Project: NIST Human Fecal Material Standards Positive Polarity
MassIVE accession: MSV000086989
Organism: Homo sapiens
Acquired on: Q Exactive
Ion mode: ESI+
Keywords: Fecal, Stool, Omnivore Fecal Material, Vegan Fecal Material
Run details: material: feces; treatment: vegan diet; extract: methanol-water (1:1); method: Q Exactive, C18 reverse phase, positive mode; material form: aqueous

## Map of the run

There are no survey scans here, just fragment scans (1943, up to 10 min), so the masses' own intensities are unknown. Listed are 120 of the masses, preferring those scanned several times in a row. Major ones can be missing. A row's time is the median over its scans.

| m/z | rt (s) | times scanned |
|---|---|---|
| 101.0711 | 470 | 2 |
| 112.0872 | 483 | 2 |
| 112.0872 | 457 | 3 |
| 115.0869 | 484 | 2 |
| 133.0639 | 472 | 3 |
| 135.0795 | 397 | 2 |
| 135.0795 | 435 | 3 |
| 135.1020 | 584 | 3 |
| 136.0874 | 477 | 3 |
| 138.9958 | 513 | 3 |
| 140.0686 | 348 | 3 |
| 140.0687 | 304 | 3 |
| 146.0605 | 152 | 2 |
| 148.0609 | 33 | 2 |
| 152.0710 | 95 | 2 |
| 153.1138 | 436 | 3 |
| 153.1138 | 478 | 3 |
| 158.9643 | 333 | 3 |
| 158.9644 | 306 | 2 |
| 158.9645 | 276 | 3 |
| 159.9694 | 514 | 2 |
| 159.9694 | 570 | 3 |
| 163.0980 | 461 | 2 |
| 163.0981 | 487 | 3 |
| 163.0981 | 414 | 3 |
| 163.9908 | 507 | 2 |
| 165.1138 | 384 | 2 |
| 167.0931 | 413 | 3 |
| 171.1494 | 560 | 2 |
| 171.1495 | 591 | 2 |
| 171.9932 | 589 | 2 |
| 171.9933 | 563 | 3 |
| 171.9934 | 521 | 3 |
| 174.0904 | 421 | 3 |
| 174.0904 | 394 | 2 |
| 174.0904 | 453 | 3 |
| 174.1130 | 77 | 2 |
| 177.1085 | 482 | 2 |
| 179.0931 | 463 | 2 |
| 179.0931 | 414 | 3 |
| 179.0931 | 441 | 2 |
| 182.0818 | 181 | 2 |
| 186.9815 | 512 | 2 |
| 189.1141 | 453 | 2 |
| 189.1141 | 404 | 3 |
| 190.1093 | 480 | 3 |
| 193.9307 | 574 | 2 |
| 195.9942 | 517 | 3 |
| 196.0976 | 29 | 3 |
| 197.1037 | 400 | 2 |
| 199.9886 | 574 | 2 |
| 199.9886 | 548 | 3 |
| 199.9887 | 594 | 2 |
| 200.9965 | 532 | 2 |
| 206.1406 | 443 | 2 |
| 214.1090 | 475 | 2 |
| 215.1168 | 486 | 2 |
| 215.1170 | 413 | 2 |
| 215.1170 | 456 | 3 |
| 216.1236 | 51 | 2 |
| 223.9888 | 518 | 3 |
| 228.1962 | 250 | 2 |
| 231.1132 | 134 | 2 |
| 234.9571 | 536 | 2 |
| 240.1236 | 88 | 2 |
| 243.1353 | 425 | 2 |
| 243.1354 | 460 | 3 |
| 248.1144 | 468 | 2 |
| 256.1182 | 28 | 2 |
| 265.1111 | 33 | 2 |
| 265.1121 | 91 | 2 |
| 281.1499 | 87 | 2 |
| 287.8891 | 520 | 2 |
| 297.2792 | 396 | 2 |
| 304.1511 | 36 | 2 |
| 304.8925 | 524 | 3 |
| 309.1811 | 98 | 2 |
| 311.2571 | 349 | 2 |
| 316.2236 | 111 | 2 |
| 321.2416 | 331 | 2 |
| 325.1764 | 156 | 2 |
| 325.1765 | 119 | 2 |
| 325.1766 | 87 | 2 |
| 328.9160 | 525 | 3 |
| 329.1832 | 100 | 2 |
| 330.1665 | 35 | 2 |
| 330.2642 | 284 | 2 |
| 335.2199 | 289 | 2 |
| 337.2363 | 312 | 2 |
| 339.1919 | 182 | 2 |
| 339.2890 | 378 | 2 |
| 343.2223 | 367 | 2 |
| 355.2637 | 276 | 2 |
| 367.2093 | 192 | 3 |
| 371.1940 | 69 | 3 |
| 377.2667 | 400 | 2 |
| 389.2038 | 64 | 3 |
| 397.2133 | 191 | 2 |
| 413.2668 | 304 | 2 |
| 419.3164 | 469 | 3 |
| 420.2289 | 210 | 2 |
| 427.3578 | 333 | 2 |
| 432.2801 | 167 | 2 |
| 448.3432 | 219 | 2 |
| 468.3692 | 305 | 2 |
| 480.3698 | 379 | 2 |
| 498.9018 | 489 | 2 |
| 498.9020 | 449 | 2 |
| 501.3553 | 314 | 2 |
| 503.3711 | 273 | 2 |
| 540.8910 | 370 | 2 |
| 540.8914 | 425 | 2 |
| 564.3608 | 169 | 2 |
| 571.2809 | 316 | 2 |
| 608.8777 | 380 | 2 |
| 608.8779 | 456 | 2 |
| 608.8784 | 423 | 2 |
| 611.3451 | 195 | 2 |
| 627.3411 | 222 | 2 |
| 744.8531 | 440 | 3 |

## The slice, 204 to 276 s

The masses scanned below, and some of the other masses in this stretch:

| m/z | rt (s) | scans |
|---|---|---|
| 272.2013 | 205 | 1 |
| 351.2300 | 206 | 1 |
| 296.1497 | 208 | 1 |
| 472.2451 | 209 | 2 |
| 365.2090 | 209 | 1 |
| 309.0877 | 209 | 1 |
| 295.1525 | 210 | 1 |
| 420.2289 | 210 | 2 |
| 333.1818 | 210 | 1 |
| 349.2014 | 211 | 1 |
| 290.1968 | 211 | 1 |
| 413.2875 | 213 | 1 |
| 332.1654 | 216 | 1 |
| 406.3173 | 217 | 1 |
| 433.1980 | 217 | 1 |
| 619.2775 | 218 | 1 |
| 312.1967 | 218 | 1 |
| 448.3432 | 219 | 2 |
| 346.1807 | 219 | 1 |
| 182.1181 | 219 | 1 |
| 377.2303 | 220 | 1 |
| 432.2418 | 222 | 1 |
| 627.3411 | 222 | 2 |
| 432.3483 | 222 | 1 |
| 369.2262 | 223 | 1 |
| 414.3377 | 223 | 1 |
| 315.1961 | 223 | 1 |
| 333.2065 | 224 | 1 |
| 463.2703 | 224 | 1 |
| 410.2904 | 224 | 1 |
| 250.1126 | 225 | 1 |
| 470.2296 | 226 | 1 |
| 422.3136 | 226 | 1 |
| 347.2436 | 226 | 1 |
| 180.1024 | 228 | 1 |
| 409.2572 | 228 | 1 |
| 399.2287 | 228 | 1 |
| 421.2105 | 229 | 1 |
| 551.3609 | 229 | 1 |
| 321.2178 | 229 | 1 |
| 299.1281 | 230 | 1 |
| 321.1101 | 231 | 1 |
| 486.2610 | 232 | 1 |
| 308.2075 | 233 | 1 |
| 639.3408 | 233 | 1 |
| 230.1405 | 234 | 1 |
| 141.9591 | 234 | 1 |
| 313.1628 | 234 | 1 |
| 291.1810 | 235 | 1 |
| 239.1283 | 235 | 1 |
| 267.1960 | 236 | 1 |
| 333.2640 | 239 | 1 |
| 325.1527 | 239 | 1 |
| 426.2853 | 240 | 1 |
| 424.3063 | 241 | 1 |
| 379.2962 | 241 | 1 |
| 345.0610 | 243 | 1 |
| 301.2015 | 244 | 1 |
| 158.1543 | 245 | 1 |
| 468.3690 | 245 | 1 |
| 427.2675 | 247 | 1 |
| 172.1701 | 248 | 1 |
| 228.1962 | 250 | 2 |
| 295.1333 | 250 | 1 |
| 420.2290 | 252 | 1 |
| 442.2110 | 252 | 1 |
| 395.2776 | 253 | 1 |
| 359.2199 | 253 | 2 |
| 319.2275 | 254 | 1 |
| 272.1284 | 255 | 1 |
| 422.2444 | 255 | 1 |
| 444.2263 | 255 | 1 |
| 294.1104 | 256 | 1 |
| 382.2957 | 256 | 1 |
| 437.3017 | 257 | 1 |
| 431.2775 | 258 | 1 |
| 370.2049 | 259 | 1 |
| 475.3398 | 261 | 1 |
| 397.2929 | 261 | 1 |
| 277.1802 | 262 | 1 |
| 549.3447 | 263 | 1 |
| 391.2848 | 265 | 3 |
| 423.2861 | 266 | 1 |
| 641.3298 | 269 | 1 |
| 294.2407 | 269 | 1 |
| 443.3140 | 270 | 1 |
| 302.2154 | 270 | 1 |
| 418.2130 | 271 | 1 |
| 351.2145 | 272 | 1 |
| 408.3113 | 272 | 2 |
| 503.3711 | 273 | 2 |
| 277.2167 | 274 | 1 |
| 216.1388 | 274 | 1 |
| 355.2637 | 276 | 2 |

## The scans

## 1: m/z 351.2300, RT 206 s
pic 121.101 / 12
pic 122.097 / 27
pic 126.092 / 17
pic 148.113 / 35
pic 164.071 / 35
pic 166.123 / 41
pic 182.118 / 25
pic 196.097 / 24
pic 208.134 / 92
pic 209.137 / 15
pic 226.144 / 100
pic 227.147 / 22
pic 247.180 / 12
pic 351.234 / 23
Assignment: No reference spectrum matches. Formula: undetermined. By mass alone: 166.123 C10H16NO+, 148.113 C10H14N+, 126.092 C7H12NO+, 122.097 C8H12N+, 121.101 C9H13+.

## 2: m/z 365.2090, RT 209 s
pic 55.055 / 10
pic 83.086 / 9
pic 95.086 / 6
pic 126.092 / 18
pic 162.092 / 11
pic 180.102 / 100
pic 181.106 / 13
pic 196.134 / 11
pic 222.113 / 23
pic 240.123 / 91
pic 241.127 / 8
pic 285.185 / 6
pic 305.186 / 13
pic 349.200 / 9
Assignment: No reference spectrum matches. Formula: undetermined. By mass alone: 126.092 C7H12NO+, 95.086 C7H11+, 83.086 C6H11+, 55.055 C4H7+.

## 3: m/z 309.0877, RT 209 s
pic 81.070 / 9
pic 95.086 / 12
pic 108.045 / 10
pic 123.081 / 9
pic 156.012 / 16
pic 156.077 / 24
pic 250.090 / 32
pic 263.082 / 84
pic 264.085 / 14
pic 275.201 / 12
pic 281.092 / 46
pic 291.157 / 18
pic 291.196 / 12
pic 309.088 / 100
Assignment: The ion is C17H13N2O4+. A better scan would help confirm this.

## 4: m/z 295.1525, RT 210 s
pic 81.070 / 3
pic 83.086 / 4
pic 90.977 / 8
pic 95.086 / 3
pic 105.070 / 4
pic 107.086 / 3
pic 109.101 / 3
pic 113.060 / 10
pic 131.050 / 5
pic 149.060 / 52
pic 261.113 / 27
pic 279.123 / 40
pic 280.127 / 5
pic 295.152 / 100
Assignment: The ion is C14H24NaO5+. This ion alone may not settle the call.

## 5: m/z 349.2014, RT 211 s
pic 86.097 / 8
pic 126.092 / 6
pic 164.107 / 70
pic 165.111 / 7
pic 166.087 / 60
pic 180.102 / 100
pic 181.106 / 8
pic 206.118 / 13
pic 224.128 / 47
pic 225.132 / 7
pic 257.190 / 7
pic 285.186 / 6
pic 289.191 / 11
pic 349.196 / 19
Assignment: Tentative composition C20H29O5+. A better scan would help confirm this. Much of the strong signal is not assigned to this ion.

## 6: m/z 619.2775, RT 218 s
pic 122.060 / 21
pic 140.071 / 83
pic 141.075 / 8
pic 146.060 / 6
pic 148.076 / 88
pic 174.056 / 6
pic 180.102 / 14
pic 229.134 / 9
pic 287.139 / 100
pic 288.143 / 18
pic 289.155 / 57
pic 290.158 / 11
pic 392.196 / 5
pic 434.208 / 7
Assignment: C33H39N4O8+; most likely C33H38N4O8 as [M+H]+. No structure assigned. (p = 0.90). Likely class: Tetrapyrroles and derivatives.
Assigned peaks: m/z 122.060 C7H8NO+ | m/z 140.071 C7H10NO2+ | m/z 146.060 C9H8NO+ | m/z 148.076 C9H10NO+ | m/z 174.056 C10H8NO2+ | m/z 180.102 C10H14NO2+ | m/z 229.134 C14H17N2O+ | m/z 287.139 C16H19N2O3+ | m/z 289.155 C16H21N2O3+ | m/z 434.208 C25H28N3O4+
Chance of each structure for C33H38N4O8 [M+H]+: C=CC1=C(C)C(Cc2[nH]c(C3c4[nH]c(CC5NC(=O)C(C)=C5CCO)c(C)c4C(=O)C3C(=O)O)c(CCC(=O)O)c2C)NC1=O (in silico), p=0.19 | not listed, p=0.81

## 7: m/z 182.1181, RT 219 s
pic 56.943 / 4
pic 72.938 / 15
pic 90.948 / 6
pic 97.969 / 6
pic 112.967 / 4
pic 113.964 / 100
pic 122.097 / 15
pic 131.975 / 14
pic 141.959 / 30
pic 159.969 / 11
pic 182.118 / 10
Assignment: Tentative composition C10H16NO2+. This spectrum alone may not be enough to confirm it. Much of the strong signal is not assigned to this ion.

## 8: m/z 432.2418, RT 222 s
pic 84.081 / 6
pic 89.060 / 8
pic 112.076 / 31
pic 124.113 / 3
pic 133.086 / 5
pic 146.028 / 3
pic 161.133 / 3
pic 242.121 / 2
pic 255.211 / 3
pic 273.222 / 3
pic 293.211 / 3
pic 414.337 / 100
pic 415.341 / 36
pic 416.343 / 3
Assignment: Tentative composition C21H38NO6S+. A better scan would help confirm this. Much of the strong signal is not assigned to this ion.

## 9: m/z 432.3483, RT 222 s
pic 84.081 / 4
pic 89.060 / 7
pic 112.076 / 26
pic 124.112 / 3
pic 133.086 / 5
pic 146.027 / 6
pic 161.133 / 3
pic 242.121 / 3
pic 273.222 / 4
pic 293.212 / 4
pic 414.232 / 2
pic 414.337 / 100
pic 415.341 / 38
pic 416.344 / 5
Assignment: [M+H]+ of C27H45NO3; a weak lead is CC1CNC2C(C)C3C(CC4C5CCC6CC(O)CCC6(C)C5CCC43C)OC2(O)C1 or something close to it. (p = 0.51). Likely class: Steroids and steroid derivatives.
Assigned peaks: m/z 112.076 C6H10NO+ | m/z 414.337 C27H44NO2+ (loss of H2O)
Chance of each structure for C27H45NO3 [M+H]+: CC1CNC2C(C)C3C(CC4C5CCC6CC(O)CCC6(C)C5CCC43C)OC2(O)C1, p=0.35 | CC1CNC2(CC1O)OC1CC3C4CCC5CC(O)CCC5(C)C4CCC3(C)C1C2C, p=0.06 | Peimine, CC1CCC2N(C1)CC1C3CC4C(CC(O)C5CC(O)CCC54C)C3CCC1C2(C)O, p=0.03 | not listed, p=0.56

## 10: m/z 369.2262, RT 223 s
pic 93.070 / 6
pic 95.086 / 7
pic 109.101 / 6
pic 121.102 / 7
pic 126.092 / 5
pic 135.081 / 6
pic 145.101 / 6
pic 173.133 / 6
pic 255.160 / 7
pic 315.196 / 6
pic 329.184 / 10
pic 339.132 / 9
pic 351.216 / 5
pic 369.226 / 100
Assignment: Tentative composition C18H34NaO6+. This ion alone may not settle the call. (p = 0.79).
Assigned peaks: m/z 93.070 C7H9+ | m/z 95.086 C7H11+ | m/z 109.101 C8H13+ | m/z 121.102 C9H13+ | m/z 135.081 C9H11O+ | m/z 145.101 C11H13+ | m/z 173.133 C13H17+ | m/z 255.160 C14H23O4+ | m/z 351.216 C18H32NaO5+ (loss of H2O) | m/z 369.226 C18H34NaO6+ precursor

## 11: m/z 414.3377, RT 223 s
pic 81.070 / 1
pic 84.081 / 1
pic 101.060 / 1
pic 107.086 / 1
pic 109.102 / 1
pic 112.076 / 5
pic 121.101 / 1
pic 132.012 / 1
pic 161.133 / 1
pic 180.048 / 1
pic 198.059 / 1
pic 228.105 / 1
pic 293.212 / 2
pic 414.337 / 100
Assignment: Tentative composition C27H44NO2+. (p = 0.63).
Assigned peaks: m/z 81.070 C6H9+ | m/z 84.081 C5H10N+ | m/z 101.060 C5H9O2+ | m/z 107.086 C8H11+ | m/z 109.102 C8H13+ | m/z 112.076 C6H10NO+ | m/z 121.101 C9H13+ | m/z 161.133 C12H17+ | m/z 414.337 C27H44NO2+ precursor

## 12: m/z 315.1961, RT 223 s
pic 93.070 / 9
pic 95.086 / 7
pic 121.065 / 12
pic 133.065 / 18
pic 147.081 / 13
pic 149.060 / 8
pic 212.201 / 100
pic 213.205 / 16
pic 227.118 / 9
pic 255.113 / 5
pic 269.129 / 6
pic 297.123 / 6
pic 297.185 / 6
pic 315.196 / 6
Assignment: The ion is C20H27O3+. This ion alone may not settle the call. Much of the strong signal is not assigned to this ion.

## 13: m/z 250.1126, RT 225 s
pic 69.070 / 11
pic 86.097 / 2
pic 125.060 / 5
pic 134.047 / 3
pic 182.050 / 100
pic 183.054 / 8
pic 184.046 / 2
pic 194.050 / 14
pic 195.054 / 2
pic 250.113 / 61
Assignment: Tentatively N-(3-methylbut-2-enyl)-2-methylsulfanyl-7H-purin-6-amine, CSc1nc(NCC=C(C)C)c2[nH]cnc2n1 (C11H15N5S, [M+H]+). (p = 0.62).
Assigned peaks: m/z 69.070 C5H9+ | m/z 182.050 C6H8N5S+ (loss of C5H8) | m/z 194.050 C7H8N5S+ (loss of C4H8) | m/z 250.113 C11H16N5S+ precursor
Chance of each structure for C11H15N5S [M+H]+: N-(3-methylbut-2-enyl)-2-methylsulfanyl-7H-purin-6-amine, CSc1nc(NCC=C(C)C)c2[nH]cnc2n1, p=0.62 | not listed, p=0.38

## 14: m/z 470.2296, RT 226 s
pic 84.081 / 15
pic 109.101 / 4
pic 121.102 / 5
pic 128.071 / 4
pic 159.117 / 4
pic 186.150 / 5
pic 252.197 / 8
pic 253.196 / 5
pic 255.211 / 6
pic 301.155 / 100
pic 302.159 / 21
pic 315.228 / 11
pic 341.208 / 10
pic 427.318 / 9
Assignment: Tentative composition C25H32N3O6+. This ion alone may not settle the call. (p = 0.60).
Assigned peaks: m/z 84.081 C5H10N+ | m/z 121.102 C9H13+ | m/z 128.071 C6H10NO2+ | m/z 159.117 C12H15+ | m/z 186.150 C10H20NO2+ | m/z 252.197 C15H26NO2+ | m/z 253.196 C19H25+ | m/z 255.211 C19H27+ | m/z 301.155 C17H21N2O3+

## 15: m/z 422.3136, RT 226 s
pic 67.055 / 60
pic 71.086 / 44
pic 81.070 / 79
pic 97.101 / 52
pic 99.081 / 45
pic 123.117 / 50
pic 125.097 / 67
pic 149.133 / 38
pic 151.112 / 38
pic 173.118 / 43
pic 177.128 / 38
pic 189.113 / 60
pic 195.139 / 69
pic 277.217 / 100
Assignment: Probably MG 18:1;O3, C21H40O7, as [M+NH4]+. (p = 0.84).
Assigned peaks: m/z 67.055 C5H7+ | m/z 71.086 C5H11+ | m/z 81.070 C6H9+ | m/z 97.101 C7H13+ | m/z 99.081 C6H11O+ | m/z 123.117 C9H15+ | m/z 125.097 C8H13O+ | m/z 149.133 C11H17+ | m/z 151.112 C10H15O+ | m/z 173.118 C9H17O3+ | m/z 177.128 C12H17O+ | m/z 189.113 C9H17O4+ | m/z 195.139 C12H19O2+ | m/z 277.217 C18H29O2+

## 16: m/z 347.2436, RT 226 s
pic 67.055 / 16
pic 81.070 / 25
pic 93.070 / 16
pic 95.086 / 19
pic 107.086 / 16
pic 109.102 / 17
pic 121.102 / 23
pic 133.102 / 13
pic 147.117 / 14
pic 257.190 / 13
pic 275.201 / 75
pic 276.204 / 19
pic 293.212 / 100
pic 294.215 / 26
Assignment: C18H35O6+; most likely C18H34O6 as [M+H]+. No structure assigned. (p = 1.00). Likely class: Fatty Acyls.
Assigned peaks: m/z 67.055 C5H7+ | m/z 81.070 C6H9+ | m/z 93.070 C7H9+ | m/z 95.086 C7H11+ | m/z 107.086 C8H11+ | m/z 109.102 C8H13+ | m/z 121.102 C9H13+ | m/z 133.102 C10H13+ | m/z 147.117 C11H15+ | m/z 257.190 C18H25O+ | m/z 275.201 C18H27O2+ | m/z 293.212 C18H29O3+ (loss of 3 H2O)

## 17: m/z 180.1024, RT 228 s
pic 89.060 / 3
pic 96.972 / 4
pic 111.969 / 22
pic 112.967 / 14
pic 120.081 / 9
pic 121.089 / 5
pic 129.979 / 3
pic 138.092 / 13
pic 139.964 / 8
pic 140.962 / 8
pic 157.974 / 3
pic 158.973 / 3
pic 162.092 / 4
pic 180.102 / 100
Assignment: Tentative composition C10H14NO2+. May be an in-source fragment.

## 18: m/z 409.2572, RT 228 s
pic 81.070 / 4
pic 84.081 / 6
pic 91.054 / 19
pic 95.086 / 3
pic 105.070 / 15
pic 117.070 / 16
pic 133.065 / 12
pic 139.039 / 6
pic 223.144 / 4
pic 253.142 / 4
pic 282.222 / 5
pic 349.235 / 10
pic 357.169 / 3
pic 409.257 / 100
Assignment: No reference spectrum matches. Formula: undetermined. By mass alone: 139.039 C7H7O3+, 117.070 C9H9+, 105.070 C8H9+, 95.086 C7H11+, 91.054 C7H7+, 84.081 C5H10N+, 81.070 C6H9+. Often a marker: 91.054 (benzyl or tropylium), 84.081 (lysine or pipecolate immonium); isomers are possible.

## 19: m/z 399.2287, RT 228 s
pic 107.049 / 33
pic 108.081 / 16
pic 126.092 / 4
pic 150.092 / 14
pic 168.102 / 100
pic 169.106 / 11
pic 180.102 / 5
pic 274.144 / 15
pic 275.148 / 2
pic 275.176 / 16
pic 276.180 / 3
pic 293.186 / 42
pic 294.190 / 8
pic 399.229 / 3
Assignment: C23H31N2O4+; most likely C23H30N2O4 as [M+H]+. No structure assigned. (p = 0.85).
Assigned peaks: m/z 107.049 C7H7O+ | m/z 108.081 C7H10N+ | m/z 126.092 C7H12NO+ | m/z 150.092 C9H12NO+ | m/z 168.102 C9H14NO2+ | m/z 180.102 C10H14NO2+ | m/z 274.144 C16H20NO3+ | m/z 275.176 C16H23N2O2+ | m/z 293.186 C16H25N2O3+ | m/z 399.229 C23H31N2O4+ precursor

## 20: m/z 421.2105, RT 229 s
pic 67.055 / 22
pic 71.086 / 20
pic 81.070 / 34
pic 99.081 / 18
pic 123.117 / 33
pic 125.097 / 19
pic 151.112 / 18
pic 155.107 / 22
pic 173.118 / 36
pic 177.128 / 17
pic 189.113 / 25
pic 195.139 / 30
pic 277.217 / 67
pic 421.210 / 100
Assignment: Elutes with scan 19, and together they fit one molecule, C23H30N2O4, as [M+H]+ there and [M+Na]+ here. The ion is then C23H30N2NaO4+.
Assigned peaks: m/z 67.055 C5H7+ | m/z 71.086 C5H11+ | m/z 81.070 C6H9+ | m/z 99.081 C6H11O+ | m/z 123.117 C9H15+ | m/z 125.097 C8H13O+ | m/z 151.112 C10H15O+ | m/z 155.107 C9H15O2+ | m/z 173.118 C9H17O3+ | m/z 177.128 C12H17O+ | m/z 189.113 C9H17O4+ | m/z 195.139 C12H19O2+ | m/z 421.210 C23H30N2NaO4+ precursor

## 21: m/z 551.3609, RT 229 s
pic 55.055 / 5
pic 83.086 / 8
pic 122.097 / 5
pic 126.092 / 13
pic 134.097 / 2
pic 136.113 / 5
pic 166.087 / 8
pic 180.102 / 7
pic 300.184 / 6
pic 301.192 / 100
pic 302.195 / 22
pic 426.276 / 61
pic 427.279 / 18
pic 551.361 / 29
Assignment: Tentative composition C32H47N4O4+. (p = 0.50).
Assigned peaks: m/z 55.055 C4H7+ | m/z 83.086 C6H11+ | m/z 122.097 C8H12N+ | m/z 126.092 C7H12NO+ | m/z 136.113 C9H14N+ | m/z 166.087 C9H12NO2+ | m/z 180.102 C10H14NO2+ | m/z 301.192 C18H25N2O2+ | m/z 426.276 C25H36N3O3+ | m/z 551.361 C32H47N4O4+ precursor

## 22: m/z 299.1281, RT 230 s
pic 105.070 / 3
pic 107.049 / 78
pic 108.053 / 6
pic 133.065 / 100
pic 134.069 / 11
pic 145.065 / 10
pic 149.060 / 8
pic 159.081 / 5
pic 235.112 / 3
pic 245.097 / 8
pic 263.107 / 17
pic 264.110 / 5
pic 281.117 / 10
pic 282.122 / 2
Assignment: [M+H]+ of Enterolactone (C18H18O4); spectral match. O=C1OCC(Cc2cccc(O)c2)C1Cc1cccc(O)c1 Regioisomers cannot be ruled out by MS2. Compound class: Lignans, neolignans and related compounds / Furanoid lignans.
Assigned peaks: m/z 105.070 C8H9+ | m/z 107.049 C7H7O+ (piece *Cc1cccc(O)c1) | m/z 133.065 C9H9O+ | m/z 145.065 C10H9O+ | m/z 149.060 C9H9O2+ | m/z 159.081 C11H11O+ | m/z 235.112 C17H15O+ (loss of CH2O2 + H2O) | m/z 245.097 C18H13O+ (loss of 3 H2O) | m/z 263.107 C18H15O2+ (loss of 2 H2O) | m/z 281.117 C18H17O3+ (loss of H2O)

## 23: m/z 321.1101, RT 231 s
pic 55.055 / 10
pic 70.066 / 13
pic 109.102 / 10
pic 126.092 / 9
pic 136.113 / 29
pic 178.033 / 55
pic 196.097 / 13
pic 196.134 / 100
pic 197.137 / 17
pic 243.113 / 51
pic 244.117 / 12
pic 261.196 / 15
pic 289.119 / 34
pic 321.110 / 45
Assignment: Appears at about the same time as scan 22, and together they fit one molecule, C18H18O4, as [M+H]+ there and [M+Na]+ here. Going by this scan only: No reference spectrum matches. Formula: undetermined. By mass alone: 136.113 C9H14N+, 126.092 C7H12NO+, 109.102 C8H13+, 70.066 C4H8N+, 55.055 C4H7+.

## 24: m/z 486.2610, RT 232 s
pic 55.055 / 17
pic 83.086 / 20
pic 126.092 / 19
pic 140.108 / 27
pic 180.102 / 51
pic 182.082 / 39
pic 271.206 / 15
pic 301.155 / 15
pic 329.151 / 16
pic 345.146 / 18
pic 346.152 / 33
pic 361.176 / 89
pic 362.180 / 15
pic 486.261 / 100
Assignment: C26H36N3O6+; most likely C26H35N3O6 as [M+H]+. No structure assigned. (p = 0.72).
Assigned peaks: m/z 55.055 C4H7+ | m/z 83.086 C6H11+ | m/z 126.092 C7H12NO+ | m/z 140.108 C8H14NO+ | m/z 180.102 C10H14NO2+ | m/z 182.082 C9H12NO3+ | m/z 271.206 C19H27O+ | m/z 301.155 C17H21N2O3+ | m/z 329.151 C18H21N2O4+ | m/z 345.146 C18H21N2O5+ | m/z 346.152 C18H22N2O5+• | m/z 361.176 C19H25N2O5+ | m/z 486.261 C26H36N3O6+ precursor

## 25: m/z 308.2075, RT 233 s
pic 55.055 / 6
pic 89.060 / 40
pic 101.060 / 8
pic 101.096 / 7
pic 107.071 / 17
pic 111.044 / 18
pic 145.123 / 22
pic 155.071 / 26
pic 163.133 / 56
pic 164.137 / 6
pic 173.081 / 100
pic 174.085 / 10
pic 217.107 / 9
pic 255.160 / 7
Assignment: The ion is C14H30NO6+. (p = 1.00).
Assigned peaks: m/z 55.055 C4H7+ | m/z 89.060 C4H9O2+ | m/z 101.060 C5H9O2+ | m/z 101.096 C6H13O+ | m/z 107.071 C4H11O3+ | m/z 111.044 C6H7O2+ | m/z 145.123 C8H17O2+ | m/z 155.071 C8H11O3+ | m/z 163.133 C8H19O3+ | m/z 255.160 C14H23O4+ (loss of 2 H2O + NH3)

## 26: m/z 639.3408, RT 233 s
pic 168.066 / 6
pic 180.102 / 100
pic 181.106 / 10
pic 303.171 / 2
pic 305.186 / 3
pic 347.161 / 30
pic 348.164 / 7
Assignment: C34H47N4O8+; most likely C34H46N4O8 as [M+H]+. No structure assigned. (p = 0.77). Likely class: Tetrapyrroles and derivatives.
Assigned peaks: m/z 168.066 C8H10NO3+ | m/z 180.102 C10H14NO2+ | m/z 347.161 C18H23N2O5+

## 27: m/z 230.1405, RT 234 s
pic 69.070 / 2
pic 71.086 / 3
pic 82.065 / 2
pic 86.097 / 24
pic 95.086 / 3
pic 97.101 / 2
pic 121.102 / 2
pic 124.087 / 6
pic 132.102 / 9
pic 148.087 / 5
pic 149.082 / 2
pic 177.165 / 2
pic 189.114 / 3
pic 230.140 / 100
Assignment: C12H16N5+; most likely C12H15N5 as [M+H]+. No structure assigned. (p = 0.91). Likely class: Diazines. A better scan would help confirm this.
Assigned peaks: m/z 69.070 C5H9+ | m/z 71.086 C5H11+ | m/z 82.065 C5H8N+ | m/z 86.097 C5H12N+ | m/z 95.086 C7H11+ | m/z 97.101 C7H13+ | m/z 121.102 C9H13+ | m/z 124.087 C6H10N3+ | m/z 148.087 C8H10N3+ (loss of C4H6N2) | m/z 149.082 C7H9N4+ (loss of C5H7N) | m/z 189.114 C10H13N4+ (loss of C2H3N) | m/z 230.140 C12H16N5+ precursor
Chance of each structure for C12H15N5 [M+H]+: Cc1cc(C)nc(Nc2nc(C)cc(C)n2)n1, p=0.44 | Cc1cc(Nc2cc(C)nc(C)n2)nc(C)n1, p=0.05 | Cc1cc(Nc2nc(C)cc(C)n2)nc(C)n1 (in silico), p=0.04 | not listed, p=0.47

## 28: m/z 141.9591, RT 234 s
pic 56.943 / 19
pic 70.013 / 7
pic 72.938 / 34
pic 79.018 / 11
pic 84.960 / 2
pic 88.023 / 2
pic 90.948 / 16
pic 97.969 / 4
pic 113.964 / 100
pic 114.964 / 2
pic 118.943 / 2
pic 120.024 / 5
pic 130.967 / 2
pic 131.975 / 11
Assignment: Likely inorganic or metal-containing ion. (p = 0.80)

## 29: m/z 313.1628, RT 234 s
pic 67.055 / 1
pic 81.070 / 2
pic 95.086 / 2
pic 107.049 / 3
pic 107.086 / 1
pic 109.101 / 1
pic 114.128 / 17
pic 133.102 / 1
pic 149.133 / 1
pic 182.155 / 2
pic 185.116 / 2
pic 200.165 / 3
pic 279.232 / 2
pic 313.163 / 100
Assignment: Tentative composition C14H26NaO6+.

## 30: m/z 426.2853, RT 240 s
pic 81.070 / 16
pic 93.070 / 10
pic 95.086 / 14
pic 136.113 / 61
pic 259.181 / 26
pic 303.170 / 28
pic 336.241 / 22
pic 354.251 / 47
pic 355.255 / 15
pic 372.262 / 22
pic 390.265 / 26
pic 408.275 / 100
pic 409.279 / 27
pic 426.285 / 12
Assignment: C23H40NO6+; most likely C23H39NO6 as [M+H]+. No structure assigned. (p = 0.79).
Assigned peaks: m/z 81.070 C6H9+ | m/z 93.070 C7H9+ | m/z 95.086 C7H11+ | m/z 136.113 C9H14N+ | m/z 390.265 C23H36NO4+ (loss of 2 H2O) | m/z 408.275 C23H38NO5+ (loss of H2O) | m/z 426.285 C23H40NO6+ precursor

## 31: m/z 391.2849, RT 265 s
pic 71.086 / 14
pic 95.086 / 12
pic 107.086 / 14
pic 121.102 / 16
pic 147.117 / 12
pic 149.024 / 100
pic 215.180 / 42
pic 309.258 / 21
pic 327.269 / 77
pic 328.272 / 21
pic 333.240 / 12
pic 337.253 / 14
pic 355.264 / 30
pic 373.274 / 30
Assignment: C24H39O4+; most likely C24H38O4 as [M+H]+. No structure assigned. (p = 0.82). Likely class: Steroids and steroid derivatives.
Assigned peaks: m/z 71.086 C5H11+ | m/z 95.086 C7H11+ | m/z 107.086 C8H11+ | m/z 121.102 C9H13+ | m/z 147.117 C11H15+ | m/z 149.024 C8H5O3+ | m/z 215.180 C16H23+ | m/z 309.258 C23H33+ | m/z 327.269 C23H35O+ (loss of CH2O2 + H2O) | m/z 337.253 C24H33O+ (loss of 3 H2O) | m/z 355.264 C24H35O2+ (loss of 2 H2O) | m/z 373.274 C24H37O3+ (loss of H2O)
Chance of each structure for C24H38O4 [M+H]+: 12alpha-hydroxy-3-oxo-5beta-cholan-24-oate, CC(CCC(=O)O)C1CCC2C3CCC4CC(=O)CCC4(C)C3CC(O)C12C, p=0.07 | 3beta-Hydroxy-11-oxo-5beta-cholan-24-oic Acid, CC(CCC(=O)O)C1CCC2C3CCC4CC(O)CCC4(C)C3C(=O)CC12C, p=0.04 | CCCC(C)C1C(=O)C(O)C2C3CCC4CCCCC4(C(=O)O)C3CCC12C, p=0.04 | Cc1cc(CCCCC(C)(C)C(=O)O)c(CCCCC(C)(C)C(=O)O)cc1C, p=0.04 | CC(CCC(=O)O)C1CCC2C3CCC4CCCCC4(C)C3C(=O)C(O)C12C, p=0.03 | not listed, p=0.78

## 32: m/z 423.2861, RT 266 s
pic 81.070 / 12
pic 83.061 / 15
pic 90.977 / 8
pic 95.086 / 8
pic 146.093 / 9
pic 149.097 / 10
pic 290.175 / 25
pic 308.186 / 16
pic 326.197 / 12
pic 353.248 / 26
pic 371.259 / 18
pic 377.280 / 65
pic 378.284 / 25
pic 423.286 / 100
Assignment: C23H39N2O5+; most likely C23H38N2O5 as [M+H]+. No structure assigned. (p = 0.83).
Assigned peaks: m/z 81.070 C6H9+ | m/z 83.061 C4H7N2+ | m/z 95.086 C7H11+ | m/z 149.097 C10H13O+ | m/z 290.175 C17H24NO3+ | m/z 308.186 C17H26NO4+ | m/z 326.197 C17H28NO5+ (loss of C6H11N) | m/z 377.280 C22H37N2O3+ (loss of CH2O2) | m/z 423.286 C23H39N2O5+ precursor

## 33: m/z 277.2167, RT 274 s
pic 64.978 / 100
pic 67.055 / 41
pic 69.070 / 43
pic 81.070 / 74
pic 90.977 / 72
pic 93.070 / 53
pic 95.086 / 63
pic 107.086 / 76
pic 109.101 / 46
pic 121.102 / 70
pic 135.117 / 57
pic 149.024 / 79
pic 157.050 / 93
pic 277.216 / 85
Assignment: The ion is C18H29O2+. (p = 0.99).
Assigned peaks: m/z 67.055 C5H7+ | m/z 69.070 C5H9+ | m/z 81.070 C6H9+ | m/z 93.070 C7H9+ | m/z 95.086 C7H11+ | m/z 107.086 C8H11+ | m/z 109.101 C8H13+ | m/z 121.102 C9H13+ | m/z 135.117 C10H15+ | m/z 277.216 C18H29O2+ precursor

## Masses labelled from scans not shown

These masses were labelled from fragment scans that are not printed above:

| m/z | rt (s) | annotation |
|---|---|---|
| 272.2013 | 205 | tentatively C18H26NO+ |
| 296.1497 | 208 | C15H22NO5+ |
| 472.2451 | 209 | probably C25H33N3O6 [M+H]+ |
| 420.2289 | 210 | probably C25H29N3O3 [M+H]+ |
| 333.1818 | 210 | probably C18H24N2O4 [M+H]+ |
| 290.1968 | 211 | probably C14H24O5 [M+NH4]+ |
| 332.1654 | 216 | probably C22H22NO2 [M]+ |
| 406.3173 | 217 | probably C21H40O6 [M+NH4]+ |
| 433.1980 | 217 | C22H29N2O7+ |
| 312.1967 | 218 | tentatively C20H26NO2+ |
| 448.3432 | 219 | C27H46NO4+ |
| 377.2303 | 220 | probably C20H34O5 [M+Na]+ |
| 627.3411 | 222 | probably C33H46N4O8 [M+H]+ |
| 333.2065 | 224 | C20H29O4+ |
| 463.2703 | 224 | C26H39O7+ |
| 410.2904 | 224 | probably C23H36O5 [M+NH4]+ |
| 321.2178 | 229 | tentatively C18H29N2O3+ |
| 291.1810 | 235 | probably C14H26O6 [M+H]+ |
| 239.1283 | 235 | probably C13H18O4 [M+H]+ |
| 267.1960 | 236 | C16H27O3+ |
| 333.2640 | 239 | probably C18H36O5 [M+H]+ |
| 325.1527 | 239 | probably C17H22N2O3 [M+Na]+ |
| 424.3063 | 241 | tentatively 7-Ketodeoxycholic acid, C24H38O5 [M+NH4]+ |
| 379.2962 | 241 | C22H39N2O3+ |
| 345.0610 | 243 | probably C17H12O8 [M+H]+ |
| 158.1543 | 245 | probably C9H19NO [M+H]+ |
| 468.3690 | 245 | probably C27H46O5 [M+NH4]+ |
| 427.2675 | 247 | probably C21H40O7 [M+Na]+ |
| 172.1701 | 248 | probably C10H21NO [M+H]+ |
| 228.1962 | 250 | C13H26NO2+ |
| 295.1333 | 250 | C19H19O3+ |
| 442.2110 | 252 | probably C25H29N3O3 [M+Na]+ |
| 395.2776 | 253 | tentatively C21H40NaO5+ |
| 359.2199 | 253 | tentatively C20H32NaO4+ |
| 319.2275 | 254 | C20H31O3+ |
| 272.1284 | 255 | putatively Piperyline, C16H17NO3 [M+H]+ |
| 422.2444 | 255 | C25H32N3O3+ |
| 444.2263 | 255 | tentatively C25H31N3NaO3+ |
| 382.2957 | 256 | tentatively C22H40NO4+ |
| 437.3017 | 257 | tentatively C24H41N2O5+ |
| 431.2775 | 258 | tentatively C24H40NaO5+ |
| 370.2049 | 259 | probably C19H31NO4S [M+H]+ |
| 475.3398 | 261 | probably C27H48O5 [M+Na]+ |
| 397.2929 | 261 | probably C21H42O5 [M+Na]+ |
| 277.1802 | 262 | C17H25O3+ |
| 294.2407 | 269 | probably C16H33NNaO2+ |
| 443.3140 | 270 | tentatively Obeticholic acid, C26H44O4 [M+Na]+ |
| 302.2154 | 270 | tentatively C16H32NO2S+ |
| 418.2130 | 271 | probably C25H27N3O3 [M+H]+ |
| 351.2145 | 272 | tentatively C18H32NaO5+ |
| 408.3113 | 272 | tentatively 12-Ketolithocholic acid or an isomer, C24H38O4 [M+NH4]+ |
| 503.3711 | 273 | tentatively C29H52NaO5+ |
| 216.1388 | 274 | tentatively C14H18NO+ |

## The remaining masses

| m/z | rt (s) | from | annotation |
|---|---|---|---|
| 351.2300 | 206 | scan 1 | unknown |
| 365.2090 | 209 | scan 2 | unknown |
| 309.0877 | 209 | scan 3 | probably C17H13N2O4+ |
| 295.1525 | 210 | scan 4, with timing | probably [M+Na]+ of the molecule that gives 290.1968 (C14H24O5) |
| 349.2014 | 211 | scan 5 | tentatively C20H29O5+ (the spectrum may be mixed) |
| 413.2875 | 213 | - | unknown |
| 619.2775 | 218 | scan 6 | probably C33H38N4O8 [M+H]+ |
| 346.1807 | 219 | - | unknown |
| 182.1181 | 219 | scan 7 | tentatively C10H16NO2+ (the spectrum may be mixed) |
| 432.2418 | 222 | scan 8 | tentatively C21H38NO6S+ (the spectrum may be mixed) |
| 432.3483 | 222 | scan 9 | tentatively CC1CNC2C(C)C3C(CC4C5CCC6CC(O)CCC6(C)C5CCC43C)OC2(O)C1 or an isomer, C27H45NO3 [M+H]+ |
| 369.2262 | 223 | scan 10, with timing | probably [M+Na]+ of the molecule that gives 347.2436 (C18H34O6) |
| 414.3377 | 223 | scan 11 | tentatively C27H44NO2+ |
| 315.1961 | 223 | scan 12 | probably C20H27O3+ (the spectrum may be mixed) |
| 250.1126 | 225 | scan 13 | tentatively N-(3-methylbut-2-enyl)-2-methylsulfanyl-7H-purin-6-amine, C11H15N5S [M+H]+ |
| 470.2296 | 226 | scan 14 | tentatively C25H32N3O6+ |
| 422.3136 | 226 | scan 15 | likely MG 18:1;O3, C21H40O7 [M+NH4]+ |
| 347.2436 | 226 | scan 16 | probably C18H34O6 [M+H]+ |
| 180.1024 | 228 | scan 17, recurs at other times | tentatively C10H14NO2+ (perhaps background, or a peak's tail) |
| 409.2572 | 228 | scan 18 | unknown |
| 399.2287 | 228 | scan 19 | probably C23H30N2O4 [M+H]+ |
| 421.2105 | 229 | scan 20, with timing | probably [M+Na]+ of the molecule that gives 399.2287 (C23H30N2O4) |
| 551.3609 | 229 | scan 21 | tentatively C32H47N4O4+ |
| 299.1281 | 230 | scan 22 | putatively Enterolactone, C18H18O4 [M+H]+ |
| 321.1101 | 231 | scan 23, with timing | probably [M+Na]+ of the molecule that gives 299.1281 (putatively Enterolactone) |
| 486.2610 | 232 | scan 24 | probably C26H35N3O6 [M+H]+ |
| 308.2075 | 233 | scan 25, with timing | probably [M+NH4]+ of the molecule that gives 291.1810 (C14H26O6) |
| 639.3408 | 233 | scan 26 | probably C34H46N4O8 [M+H]+ |
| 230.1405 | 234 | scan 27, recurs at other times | probably C12H15N5 [M+H]+ (perhaps background, or a peak's tail) |
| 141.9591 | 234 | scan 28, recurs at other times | probably an inorganic or metal-containing ion (perhaps background, or a peak's tail) |
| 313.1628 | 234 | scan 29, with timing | probably [M+Na]+ of the molecule that gives 291.1810 (C14H26O6) |
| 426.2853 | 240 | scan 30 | probably C23H39NO6 [M+H]+ |
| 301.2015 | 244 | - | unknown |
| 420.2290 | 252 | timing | probably [M+H]+ of the molecule that gives 442.2110 (C25H29N3O3) |
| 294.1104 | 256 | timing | probably [M+Na]+ of the molecule that gives 272.1284 (putatively Piperyline) |
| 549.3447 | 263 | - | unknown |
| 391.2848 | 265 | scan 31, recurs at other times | probably C24H38O4 [M+H]+ (perhaps background, or a peak's tail) |
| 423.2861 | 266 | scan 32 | probably C23H38N2O5 [M+H]+ |
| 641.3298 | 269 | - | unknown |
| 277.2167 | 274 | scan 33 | C18H29O2+ |
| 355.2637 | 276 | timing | probably [M+H-2H2O]+ of the molecule that gives 408.3113 (tentatively 12-Ketolithocholic acid or an isomer) |

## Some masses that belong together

- At 211 s, 2 masses probably come from one molecule, C14H24O5: 290.1968 [M+NH4]+ and 295.1525 [M+Na]+.
- At 226 s, 2 masses probably come from one molecule, C18H34O6: 347.2436 [M+H]+ and 369.2262 [M+Na]+.
- At 228 s, 2 masses probably come from one molecule, C23H30N2O4: 399.2287 [M+H]+ and 421.2105 [M+Na]+.
- At 230 s, 2 masses probably come from one molecule, putatively Enterolactone (C18H18O4): 299.1281 [M+H]+ and 321.1101 [M+Na]+.
- At 235 s, 3 masses probably come from one molecule, C14H26O6: 291.1810 [M+H]+, 313.1628 [M+Na]+ and 308.2075 [M+NH4]+.
- At 252 s, 2 masses probably come from one molecule, C25H29N3O3: 442.2110 [M+Na]+ and 420.2290 [M+H]+.
- At 255 s, 2 masses probably come from one molecule, putatively Piperyline (C16H17NO3): 272.1284 [M+H]+ and 294.1104 [M+Na]+.
- At 272 s, 2 masses probably come from one molecule, tentatively 12-Ketolithocholic acid or an isomer (C24H38O4): 408.3113 [M+NH4]+ and 355.2637 [M+H-2H2O]+.